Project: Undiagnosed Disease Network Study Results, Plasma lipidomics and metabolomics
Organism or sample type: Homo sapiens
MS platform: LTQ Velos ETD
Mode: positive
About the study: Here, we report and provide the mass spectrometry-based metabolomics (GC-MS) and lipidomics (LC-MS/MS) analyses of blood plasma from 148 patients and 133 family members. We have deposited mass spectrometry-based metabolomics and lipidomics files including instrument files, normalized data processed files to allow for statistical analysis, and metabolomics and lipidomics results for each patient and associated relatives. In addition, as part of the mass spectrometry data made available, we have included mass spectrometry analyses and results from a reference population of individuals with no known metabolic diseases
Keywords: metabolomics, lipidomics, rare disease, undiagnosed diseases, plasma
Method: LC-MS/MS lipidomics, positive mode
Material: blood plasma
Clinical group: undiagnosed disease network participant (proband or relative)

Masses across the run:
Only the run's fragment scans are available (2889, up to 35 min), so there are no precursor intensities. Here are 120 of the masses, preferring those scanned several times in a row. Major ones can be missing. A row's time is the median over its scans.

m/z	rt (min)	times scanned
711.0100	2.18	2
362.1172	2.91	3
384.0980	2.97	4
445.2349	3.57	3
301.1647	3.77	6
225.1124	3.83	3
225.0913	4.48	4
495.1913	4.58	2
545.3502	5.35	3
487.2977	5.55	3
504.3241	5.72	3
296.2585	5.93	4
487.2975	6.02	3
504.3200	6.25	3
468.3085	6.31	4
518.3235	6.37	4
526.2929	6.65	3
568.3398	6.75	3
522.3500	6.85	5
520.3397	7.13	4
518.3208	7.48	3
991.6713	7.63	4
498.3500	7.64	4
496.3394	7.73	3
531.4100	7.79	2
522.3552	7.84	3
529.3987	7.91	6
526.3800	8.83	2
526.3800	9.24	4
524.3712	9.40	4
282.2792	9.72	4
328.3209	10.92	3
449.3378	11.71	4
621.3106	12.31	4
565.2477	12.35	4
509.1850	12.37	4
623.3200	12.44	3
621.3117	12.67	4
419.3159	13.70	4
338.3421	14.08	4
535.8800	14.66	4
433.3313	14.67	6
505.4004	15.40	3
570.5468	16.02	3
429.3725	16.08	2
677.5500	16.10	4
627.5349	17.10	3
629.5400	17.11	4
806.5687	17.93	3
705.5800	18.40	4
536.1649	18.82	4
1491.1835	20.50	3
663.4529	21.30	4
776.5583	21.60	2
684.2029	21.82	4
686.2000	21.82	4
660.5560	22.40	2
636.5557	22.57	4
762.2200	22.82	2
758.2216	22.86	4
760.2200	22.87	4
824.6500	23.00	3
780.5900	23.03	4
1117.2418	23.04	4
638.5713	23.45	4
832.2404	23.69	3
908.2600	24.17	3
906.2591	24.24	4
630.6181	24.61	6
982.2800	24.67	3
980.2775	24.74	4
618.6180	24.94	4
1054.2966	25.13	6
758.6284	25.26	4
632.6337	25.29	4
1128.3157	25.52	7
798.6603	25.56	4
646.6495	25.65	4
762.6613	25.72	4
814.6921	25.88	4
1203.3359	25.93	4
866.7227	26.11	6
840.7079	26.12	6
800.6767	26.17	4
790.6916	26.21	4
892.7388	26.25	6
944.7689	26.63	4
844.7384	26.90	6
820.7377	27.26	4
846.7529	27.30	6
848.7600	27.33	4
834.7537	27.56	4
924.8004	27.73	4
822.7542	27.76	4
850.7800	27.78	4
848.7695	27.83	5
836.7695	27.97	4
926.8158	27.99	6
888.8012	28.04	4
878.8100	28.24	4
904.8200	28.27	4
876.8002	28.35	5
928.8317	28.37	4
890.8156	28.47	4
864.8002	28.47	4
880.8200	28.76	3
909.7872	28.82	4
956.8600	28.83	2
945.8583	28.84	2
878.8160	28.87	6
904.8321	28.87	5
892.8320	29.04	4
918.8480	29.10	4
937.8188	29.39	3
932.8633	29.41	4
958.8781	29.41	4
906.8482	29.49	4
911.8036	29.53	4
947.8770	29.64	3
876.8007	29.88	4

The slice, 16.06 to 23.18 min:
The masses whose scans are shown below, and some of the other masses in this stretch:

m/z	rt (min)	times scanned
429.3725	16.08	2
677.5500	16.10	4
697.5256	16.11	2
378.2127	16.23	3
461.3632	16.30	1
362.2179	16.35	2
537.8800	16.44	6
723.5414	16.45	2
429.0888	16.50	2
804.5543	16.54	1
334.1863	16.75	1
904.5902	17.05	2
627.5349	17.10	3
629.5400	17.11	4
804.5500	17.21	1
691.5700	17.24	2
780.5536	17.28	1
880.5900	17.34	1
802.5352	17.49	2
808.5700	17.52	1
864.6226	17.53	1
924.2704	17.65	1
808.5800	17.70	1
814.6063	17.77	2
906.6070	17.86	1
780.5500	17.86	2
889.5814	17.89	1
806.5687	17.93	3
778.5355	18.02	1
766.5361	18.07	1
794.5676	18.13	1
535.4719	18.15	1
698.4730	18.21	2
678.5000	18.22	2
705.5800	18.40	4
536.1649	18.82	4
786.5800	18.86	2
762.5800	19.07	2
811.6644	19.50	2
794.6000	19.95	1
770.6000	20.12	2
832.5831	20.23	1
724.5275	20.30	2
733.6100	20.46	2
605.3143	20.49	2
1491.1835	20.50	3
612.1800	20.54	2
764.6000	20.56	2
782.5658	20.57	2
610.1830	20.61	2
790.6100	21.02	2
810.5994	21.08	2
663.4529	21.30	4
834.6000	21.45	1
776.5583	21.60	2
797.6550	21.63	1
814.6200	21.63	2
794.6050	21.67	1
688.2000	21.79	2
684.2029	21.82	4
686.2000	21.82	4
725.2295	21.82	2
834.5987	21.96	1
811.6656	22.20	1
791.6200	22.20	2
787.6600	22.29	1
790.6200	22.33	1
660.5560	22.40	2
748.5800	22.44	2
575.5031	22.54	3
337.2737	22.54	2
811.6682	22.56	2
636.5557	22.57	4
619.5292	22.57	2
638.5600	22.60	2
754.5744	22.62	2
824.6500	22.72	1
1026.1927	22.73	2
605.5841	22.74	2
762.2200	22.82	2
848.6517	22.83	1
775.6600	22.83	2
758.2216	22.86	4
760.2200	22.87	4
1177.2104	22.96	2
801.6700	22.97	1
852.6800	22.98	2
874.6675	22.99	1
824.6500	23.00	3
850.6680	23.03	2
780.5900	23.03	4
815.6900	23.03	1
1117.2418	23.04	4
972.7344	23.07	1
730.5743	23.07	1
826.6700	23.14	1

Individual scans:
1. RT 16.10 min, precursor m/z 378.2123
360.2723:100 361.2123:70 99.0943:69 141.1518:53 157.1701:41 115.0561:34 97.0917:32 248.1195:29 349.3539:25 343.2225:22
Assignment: Small ions: 157.1701 C9H21N2+.

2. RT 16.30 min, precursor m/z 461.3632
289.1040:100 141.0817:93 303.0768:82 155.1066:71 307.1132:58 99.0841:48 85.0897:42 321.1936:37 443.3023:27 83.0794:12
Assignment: Best ion formula, uncertain: C29H49O4+. This scan alone may not settle the call. Much of the strong signal is not assigned to this ion.

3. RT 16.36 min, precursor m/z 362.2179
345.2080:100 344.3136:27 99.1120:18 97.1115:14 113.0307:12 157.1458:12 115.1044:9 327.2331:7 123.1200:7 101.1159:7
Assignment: Best ion formula, uncertain: C17H32NO7+. This scan alone may not settle the call. Much of the strong signal is not assigned to this ion.

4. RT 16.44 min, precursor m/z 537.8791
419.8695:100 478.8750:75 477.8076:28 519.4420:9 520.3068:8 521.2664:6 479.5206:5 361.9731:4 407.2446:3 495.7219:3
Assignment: Reads as inorganic or metal-containing ion.

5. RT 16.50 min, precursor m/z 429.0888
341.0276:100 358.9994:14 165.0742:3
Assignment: Reads as siloxane background ion. This scan alone may not settle the call.

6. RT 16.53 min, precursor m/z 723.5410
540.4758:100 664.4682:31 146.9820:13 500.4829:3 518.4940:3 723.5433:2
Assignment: A weak lead: SM 34:2;O2, C39H77N2O6P, [M+Na]+.
Peaks:
  146.9820 C2H5NaO4P+
  664.4682 C36H68NNaO6P+ (C3H9N lost)
  723.5433 C39H77N2NaO6P+ precursor

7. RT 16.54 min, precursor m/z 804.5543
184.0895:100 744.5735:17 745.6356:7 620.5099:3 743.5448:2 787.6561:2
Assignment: Ion C46H79NO8P+, likely [M+H]+ of C46H78NO8P; structure open. This scan alone may not settle the call.

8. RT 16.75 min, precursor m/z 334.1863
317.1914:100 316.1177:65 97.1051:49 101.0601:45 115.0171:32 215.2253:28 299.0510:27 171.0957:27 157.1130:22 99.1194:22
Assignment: Small ions: 101.0601 C5H9O2+.

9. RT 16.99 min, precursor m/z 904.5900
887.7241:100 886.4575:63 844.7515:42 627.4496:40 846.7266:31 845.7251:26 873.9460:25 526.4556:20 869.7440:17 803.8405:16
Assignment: Best ion formula, uncertain: C47H87NO13P+. Much of the strong signal is not assigned to this ion.

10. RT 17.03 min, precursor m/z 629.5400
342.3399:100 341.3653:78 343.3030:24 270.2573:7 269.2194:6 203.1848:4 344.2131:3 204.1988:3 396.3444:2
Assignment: Best ion formula, uncertain: C41H71O4+. What was isolated is the M+2 isotope of that ion.

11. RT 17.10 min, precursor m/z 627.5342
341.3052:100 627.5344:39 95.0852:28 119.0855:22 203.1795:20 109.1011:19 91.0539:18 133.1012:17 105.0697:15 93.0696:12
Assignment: Best ion formula, uncertain: C41H71O4+.
Peaks:
  91.0539 C7H7+
  93.0696 C7H9+
  95.0852 C7H11+
  105.0697 C8H9+
  109.1011 C8H13+
  119.0855 C9H11+
  133.1012 C10H13+
  203.1795 C15H23+
  341.3052 C21H41O3+
  627.5344 C41H71O4+ precursor

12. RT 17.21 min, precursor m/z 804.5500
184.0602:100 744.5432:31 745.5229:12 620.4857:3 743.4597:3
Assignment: A weak lead: PC 38:7, C46H78NO8P, [M+H]+.
Peaks:
  184.0602 C8H10NO4+

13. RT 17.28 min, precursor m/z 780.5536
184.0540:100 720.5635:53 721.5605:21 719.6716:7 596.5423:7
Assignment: Composition C44H79NO8P+; not identified further. This scan alone may not settle the call.

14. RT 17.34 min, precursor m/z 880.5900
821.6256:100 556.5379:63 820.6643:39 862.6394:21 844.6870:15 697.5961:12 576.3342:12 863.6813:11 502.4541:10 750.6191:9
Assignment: Best ion formula, uncertain: C45H87NO13P+.

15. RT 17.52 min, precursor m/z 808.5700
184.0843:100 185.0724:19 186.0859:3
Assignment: Best ion formula, uncertain: C42H83NO11P+. This scan alone may not settle the call.

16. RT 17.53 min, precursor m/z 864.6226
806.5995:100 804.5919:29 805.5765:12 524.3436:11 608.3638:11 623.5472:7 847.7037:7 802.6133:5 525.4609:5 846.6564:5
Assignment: Best ion formula, uncertain: C46H90NO11S+. This scan alone may not settle the call.

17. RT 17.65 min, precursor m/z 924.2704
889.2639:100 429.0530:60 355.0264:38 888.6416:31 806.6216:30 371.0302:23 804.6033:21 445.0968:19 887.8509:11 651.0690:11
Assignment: Reads as siloxane background ion. This scan alone may not settle the call.

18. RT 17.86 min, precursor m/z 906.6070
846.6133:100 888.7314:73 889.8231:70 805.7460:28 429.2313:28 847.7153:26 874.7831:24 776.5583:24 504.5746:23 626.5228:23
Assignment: Best ion formula, uncertain: C47H89NO13P+. Another ion of the same compound would help confirm this.

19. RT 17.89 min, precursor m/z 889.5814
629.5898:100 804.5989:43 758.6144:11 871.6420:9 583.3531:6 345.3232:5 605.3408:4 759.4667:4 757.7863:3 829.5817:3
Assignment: Best ion formula, uncertain: C47H86O13P+. This scan alone may not settle the call.

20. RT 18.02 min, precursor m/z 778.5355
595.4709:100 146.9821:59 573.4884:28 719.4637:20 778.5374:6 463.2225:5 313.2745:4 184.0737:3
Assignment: Best ion formula, uncertain: C42H78NNaO8P+. Class: Glycerophospholipids.
Peaks:
  146.9821 C2H5NaO4P+
  463.2225 C23H37NaO6P+
  573.4884 C37H65O4+
  719.4637 C39H69NaO8P+ (C3H9N lost)
  778.5374 C42H78NNaO8P+ precursor

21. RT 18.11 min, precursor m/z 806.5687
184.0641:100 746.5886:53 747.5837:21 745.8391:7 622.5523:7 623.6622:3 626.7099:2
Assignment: Best ion formula, uncertain: C46H81NO8P+. Class: Glycerophospholipids.

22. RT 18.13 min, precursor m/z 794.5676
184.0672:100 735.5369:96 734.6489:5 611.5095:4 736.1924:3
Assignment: Best ion formula, uncertain: C45H81NO8P+. This scan alone may not settle the call.

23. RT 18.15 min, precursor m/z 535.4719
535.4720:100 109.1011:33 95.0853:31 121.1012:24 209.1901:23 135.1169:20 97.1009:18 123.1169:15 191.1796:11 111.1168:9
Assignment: Best ion formula, uncertain: C34H63O4+.
Peaks:
  95.0853 C7H11+
  97.1009 C7H13+
  109.1011 C8H13+
  111.1168 C8H15+
  121.1012 C9H13+
  123.1169 C9H15+
  135.1169 C10H15+
  191.1796 C14H23+
  209.1901 C14H25O+
  535.4720 C34H63O4+ precursor

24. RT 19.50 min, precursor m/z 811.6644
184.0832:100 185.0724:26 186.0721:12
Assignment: Best ion formula, uncertain: C47H92N2O6P+. This scan alone may not settle the call.

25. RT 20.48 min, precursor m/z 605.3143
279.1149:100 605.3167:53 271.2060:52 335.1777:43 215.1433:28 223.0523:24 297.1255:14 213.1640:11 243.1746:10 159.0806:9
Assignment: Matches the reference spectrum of Bis (2,4-di-tert-butylphenyl) pentaerythritol diphosphite. Formula C33H50O6P2, ion [M+H]+, structure CC(C)(C)c1ccc(OP2OCC3(CO2)COP(Oc2ccc(C(C)(C)C)cc2C(C)(C)C)OC3)c(C(C)(C)C)c1. Isomers are not excluded.
Peaks:
  159.0806 C11H11O+
  213.1640 C16H21+
  215.1433 C15H19O+
  223.0523 C11H12O3P+
  243.1746 C17H23O+
  271.2060 C19H27O+
  279.1149 C15H20O3P+
  335.1777 C19H28O3P+
  605.3167 C33H51O6P2+ precursor

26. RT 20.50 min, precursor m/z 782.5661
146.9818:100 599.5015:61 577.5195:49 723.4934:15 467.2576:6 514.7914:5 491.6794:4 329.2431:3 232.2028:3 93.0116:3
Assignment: Lipid PC 34:1 (C42H82NO8P, [M+Na]+); chains and positions are not fixed.
Peaks:
  146.9818 C2H5NaO4P+
  577.5195 C37H69O4+
  723.4934 C39H73NaO8P+ (C3H9N lost)

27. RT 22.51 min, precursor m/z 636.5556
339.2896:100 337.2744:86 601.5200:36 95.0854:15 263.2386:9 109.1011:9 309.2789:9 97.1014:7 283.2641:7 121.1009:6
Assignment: The fragments point to diacylglycerol: DG 18:1_18:2, C39H70O5, [M+NH4]+.
Peaks:
  95.0854 C7H11+
  97.1014 C7H13+
  109.1011 C8H13+
  121.1009 C9H13+
  283.2641 C18H35O2+
  309.2789 C20H37O2+
  337.2744 C21H37O3+
  339.2896 C21H39O3+
  601.5200 C39H69O4+ (H2O + NH3 lost)

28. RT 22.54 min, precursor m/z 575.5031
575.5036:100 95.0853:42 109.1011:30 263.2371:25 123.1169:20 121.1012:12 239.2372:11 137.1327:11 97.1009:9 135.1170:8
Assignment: Composition C37H67O4+; not identified further. Class: Glycerolipids.
Peaks:
  95.0853 C7H11+
  97.1009 C7H13+
  109.1011 C8H13+
  121.1012 C9H13+
  123.1169 C9H15+
  135.1170 C10H15+
  137.1327 C10H17+
  239.2372 C16H31O+
  263.2371 C18H31O+
  575.5036 C37H67O4+ precursor

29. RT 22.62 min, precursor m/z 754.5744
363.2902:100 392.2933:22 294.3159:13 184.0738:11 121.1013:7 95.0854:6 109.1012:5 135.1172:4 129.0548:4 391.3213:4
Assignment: Composition C43H81NO7P+; not identified further. Class: Glycerophospholipids.
Peaks:
  95.0854 C7H11+
  109.1012 C8H13+
  121.1013 C9H13+
  129.0548 C6H9O3+
  135.1172 C10H15+
  184.0738 C5H15NO4P+
  294.3159 C20H40N+
  363.2902 C23H39O3+
  392.2933 C20H43NO4P+

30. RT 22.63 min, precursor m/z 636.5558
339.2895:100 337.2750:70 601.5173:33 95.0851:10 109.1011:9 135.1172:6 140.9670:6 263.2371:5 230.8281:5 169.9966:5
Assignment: Lipid: DG 18:1_18:2 (C39H70O5, [M+NH4]+). Chain lengths come from the fragments; sn-positions and double-bond positions are open.
Peaks:
  95.0851 C7H11+
  109.1011 C8H13+
  135.1172 C10H15+
  263.2371 C18H31O+
  337.2750 C21H37O3+
  339.2895 C21H39O3+
  601.5173 C39H69O4+ (H2O + NH3 lost)

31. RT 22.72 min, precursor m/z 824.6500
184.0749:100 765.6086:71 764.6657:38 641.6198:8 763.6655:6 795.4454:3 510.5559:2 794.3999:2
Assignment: [M+H]+ of PC O-40:4, C48H90NO7P (rule-based lipid annotation). Only the total of carbons and double bonds is known.
Peaks:
  184.0749 C12H10NO+

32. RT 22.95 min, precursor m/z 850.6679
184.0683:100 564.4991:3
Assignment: Best ion formula, uncertain: C50H93NO7P+. Much of the strong signal is not assigned to this ion.

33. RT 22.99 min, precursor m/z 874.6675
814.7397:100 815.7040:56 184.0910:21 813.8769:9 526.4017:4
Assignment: Composition C50H94NNaO7P+; not identified further. Another ion of the same compound would help confirm this. Much of the strong signal is not assigned to this ion.

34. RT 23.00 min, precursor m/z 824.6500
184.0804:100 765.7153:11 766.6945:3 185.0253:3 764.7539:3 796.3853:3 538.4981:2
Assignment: Best ion formula, uncertain: C48H91NO7P+. This scan alone may not settle the call.

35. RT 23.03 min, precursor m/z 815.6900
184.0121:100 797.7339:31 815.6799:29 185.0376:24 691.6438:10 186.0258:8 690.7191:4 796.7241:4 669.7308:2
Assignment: Best ion formula, uncertain: C47H94N2O6P+. What was isolated is the M+2 isotope of that ion.

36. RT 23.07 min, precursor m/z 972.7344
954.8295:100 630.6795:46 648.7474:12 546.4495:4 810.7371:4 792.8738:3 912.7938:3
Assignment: Composition C54H102NO13+; not identified further. This scan alone may not settle the call. Much of the strong signal is not assigned to this ion.

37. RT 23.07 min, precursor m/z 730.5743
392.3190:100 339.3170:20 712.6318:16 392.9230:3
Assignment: Composition C41H81NO7P+; not identified further. Class: Glycerophospholipids. This scan alone may not settle the call.

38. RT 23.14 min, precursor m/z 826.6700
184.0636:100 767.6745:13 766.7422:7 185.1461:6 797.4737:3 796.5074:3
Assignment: Best ion formula, uncertain: C48H93NO7P+. This scan alone may not settle the call.

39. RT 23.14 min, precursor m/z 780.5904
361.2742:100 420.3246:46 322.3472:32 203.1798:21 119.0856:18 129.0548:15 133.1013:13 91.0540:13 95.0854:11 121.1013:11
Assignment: Composition C45H83NO7P+; not identified further. Class: Glycerophospholipids.
Peaks:
  91.0540 C7H7+
  95.0854 C7H11+
  119.0856 C9H11+
  121.1013 C9H13+
  129.0548 C6H9O3+
  133.1013 C10H13+
  203.1798 C15H23+
  322.3472 C22H44N+
  361.2742 C23H37O3+
  420.3246 C22H47NO4P+

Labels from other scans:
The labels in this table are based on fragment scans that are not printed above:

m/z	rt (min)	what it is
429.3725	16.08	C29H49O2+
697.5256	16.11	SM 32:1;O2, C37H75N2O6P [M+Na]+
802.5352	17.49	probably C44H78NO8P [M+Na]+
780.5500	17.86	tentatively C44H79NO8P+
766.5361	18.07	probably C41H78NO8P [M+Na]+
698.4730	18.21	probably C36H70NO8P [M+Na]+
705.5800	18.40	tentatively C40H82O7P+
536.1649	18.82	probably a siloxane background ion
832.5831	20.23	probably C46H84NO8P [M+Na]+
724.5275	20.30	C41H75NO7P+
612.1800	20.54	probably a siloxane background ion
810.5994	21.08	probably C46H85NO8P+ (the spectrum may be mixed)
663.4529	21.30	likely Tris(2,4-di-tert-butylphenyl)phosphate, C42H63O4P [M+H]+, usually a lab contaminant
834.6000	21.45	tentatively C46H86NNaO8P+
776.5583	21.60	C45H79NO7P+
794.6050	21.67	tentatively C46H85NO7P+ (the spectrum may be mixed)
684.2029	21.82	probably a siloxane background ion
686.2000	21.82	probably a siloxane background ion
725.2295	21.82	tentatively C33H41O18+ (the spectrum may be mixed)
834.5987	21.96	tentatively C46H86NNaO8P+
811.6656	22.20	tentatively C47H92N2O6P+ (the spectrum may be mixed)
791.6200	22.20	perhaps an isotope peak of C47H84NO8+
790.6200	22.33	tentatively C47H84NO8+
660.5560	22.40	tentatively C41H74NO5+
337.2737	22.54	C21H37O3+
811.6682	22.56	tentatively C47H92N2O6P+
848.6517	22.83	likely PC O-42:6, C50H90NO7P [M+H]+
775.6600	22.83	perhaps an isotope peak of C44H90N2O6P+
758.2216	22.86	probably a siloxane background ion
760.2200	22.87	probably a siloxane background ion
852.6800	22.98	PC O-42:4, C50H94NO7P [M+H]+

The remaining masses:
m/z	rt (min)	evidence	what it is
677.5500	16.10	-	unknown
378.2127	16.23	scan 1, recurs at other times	unknown (perhaps background, or a peak's tail)
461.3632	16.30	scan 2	tentatively C29H49O4+ (the spectrum may be mixed)
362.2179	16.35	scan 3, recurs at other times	tentatively C17H32NO7+ (the spectrum may be mixed) (perhaps background, or a peak's tail)
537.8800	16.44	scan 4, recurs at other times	probably an inorganic or metal-containing ion (perhaps background, or a peak's tail)
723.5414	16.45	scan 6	tentatively SM 34:2;O2, C39H77N2O6P [M+Na]+
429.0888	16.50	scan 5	probably a siloxane background ion
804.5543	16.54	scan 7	probably C46H78NO8P [M+H]+
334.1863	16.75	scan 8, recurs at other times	unknown (perhaps background, or a peak's tail)
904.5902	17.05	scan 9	tentatively C47H87NO13P+ (the spectrum may be mixed)
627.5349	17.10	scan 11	tentatively C41H71O4+
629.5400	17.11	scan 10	perhaps an isotope peak of C41H71O4+
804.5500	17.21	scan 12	tentatively PC 38:7, C46H78NO8P [M+H]+
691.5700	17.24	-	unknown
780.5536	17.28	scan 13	probably C44H79NO8P+
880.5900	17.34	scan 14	tentatively C45H87NO13P+
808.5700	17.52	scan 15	tentatively C42H83NO11P+
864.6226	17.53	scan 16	tentatively C46H90NO11S+
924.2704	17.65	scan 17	probably a siloxane background ion
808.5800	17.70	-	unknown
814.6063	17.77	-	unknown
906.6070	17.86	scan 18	tentatively C47H89NO13P+
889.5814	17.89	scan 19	tentatively C47H86O13P+
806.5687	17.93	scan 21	tentatively C46H81NO8P+
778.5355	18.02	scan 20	tentatively C42H78NNaO8P+
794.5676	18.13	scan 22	tentatively C45H81NO8P+
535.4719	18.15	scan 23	tentatively C34H63O4+
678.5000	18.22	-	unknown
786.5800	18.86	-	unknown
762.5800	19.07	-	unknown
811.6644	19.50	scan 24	tentatively C47H92N2O6P+
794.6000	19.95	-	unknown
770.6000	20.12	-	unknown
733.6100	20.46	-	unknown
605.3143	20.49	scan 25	putatively Bis (2,4-di-tert-butylphenyl) pentaerythritol diphosphite, C33H50O6P2 [M+H]+, usually a lab contaminant
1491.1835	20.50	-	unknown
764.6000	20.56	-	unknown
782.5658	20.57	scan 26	PC 34:1, C42H82NO8P [M+Na]+
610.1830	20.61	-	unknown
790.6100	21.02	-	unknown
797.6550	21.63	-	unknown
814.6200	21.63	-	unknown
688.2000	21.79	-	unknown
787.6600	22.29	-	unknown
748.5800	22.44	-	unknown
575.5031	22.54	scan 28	C37H67O4+
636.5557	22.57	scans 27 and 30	DG 18:1_18:2, C39H70O5 [M+NH4]+
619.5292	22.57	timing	probably [M+H]+ of the molecule that gives 636.5557 (DG 18:1_18:2)
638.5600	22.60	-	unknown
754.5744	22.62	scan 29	C43H81NO7P+
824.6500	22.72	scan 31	PC O-40:4, C48H90NO7P [M+H]+
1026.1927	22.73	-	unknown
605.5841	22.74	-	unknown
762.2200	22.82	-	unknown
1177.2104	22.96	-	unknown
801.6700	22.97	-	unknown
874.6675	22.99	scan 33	probably C50H94NNaO7P+ (the spectrum may be mixed)
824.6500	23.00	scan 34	tentatively C48H91NO7P+
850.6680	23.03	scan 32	tentatively C50H93NO7P+ (the spectrum may be mixed)
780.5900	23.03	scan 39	C45H83NO7P+
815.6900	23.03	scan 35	perhaps an isotope peak of C47H94N2O6P+
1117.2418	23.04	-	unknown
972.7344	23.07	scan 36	probably C54H102NO13+ (the spectrum may be mixed)
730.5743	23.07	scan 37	probably C41H81NO7P+
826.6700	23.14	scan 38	tentatively C48H93NO7P+

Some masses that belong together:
- At 22.57 min, 2 masses probably come from one molecule, DG 18:1_18:2 (C39H70O5): 636.5557 [M+NH4]+ and 619.5292 [M+H]+.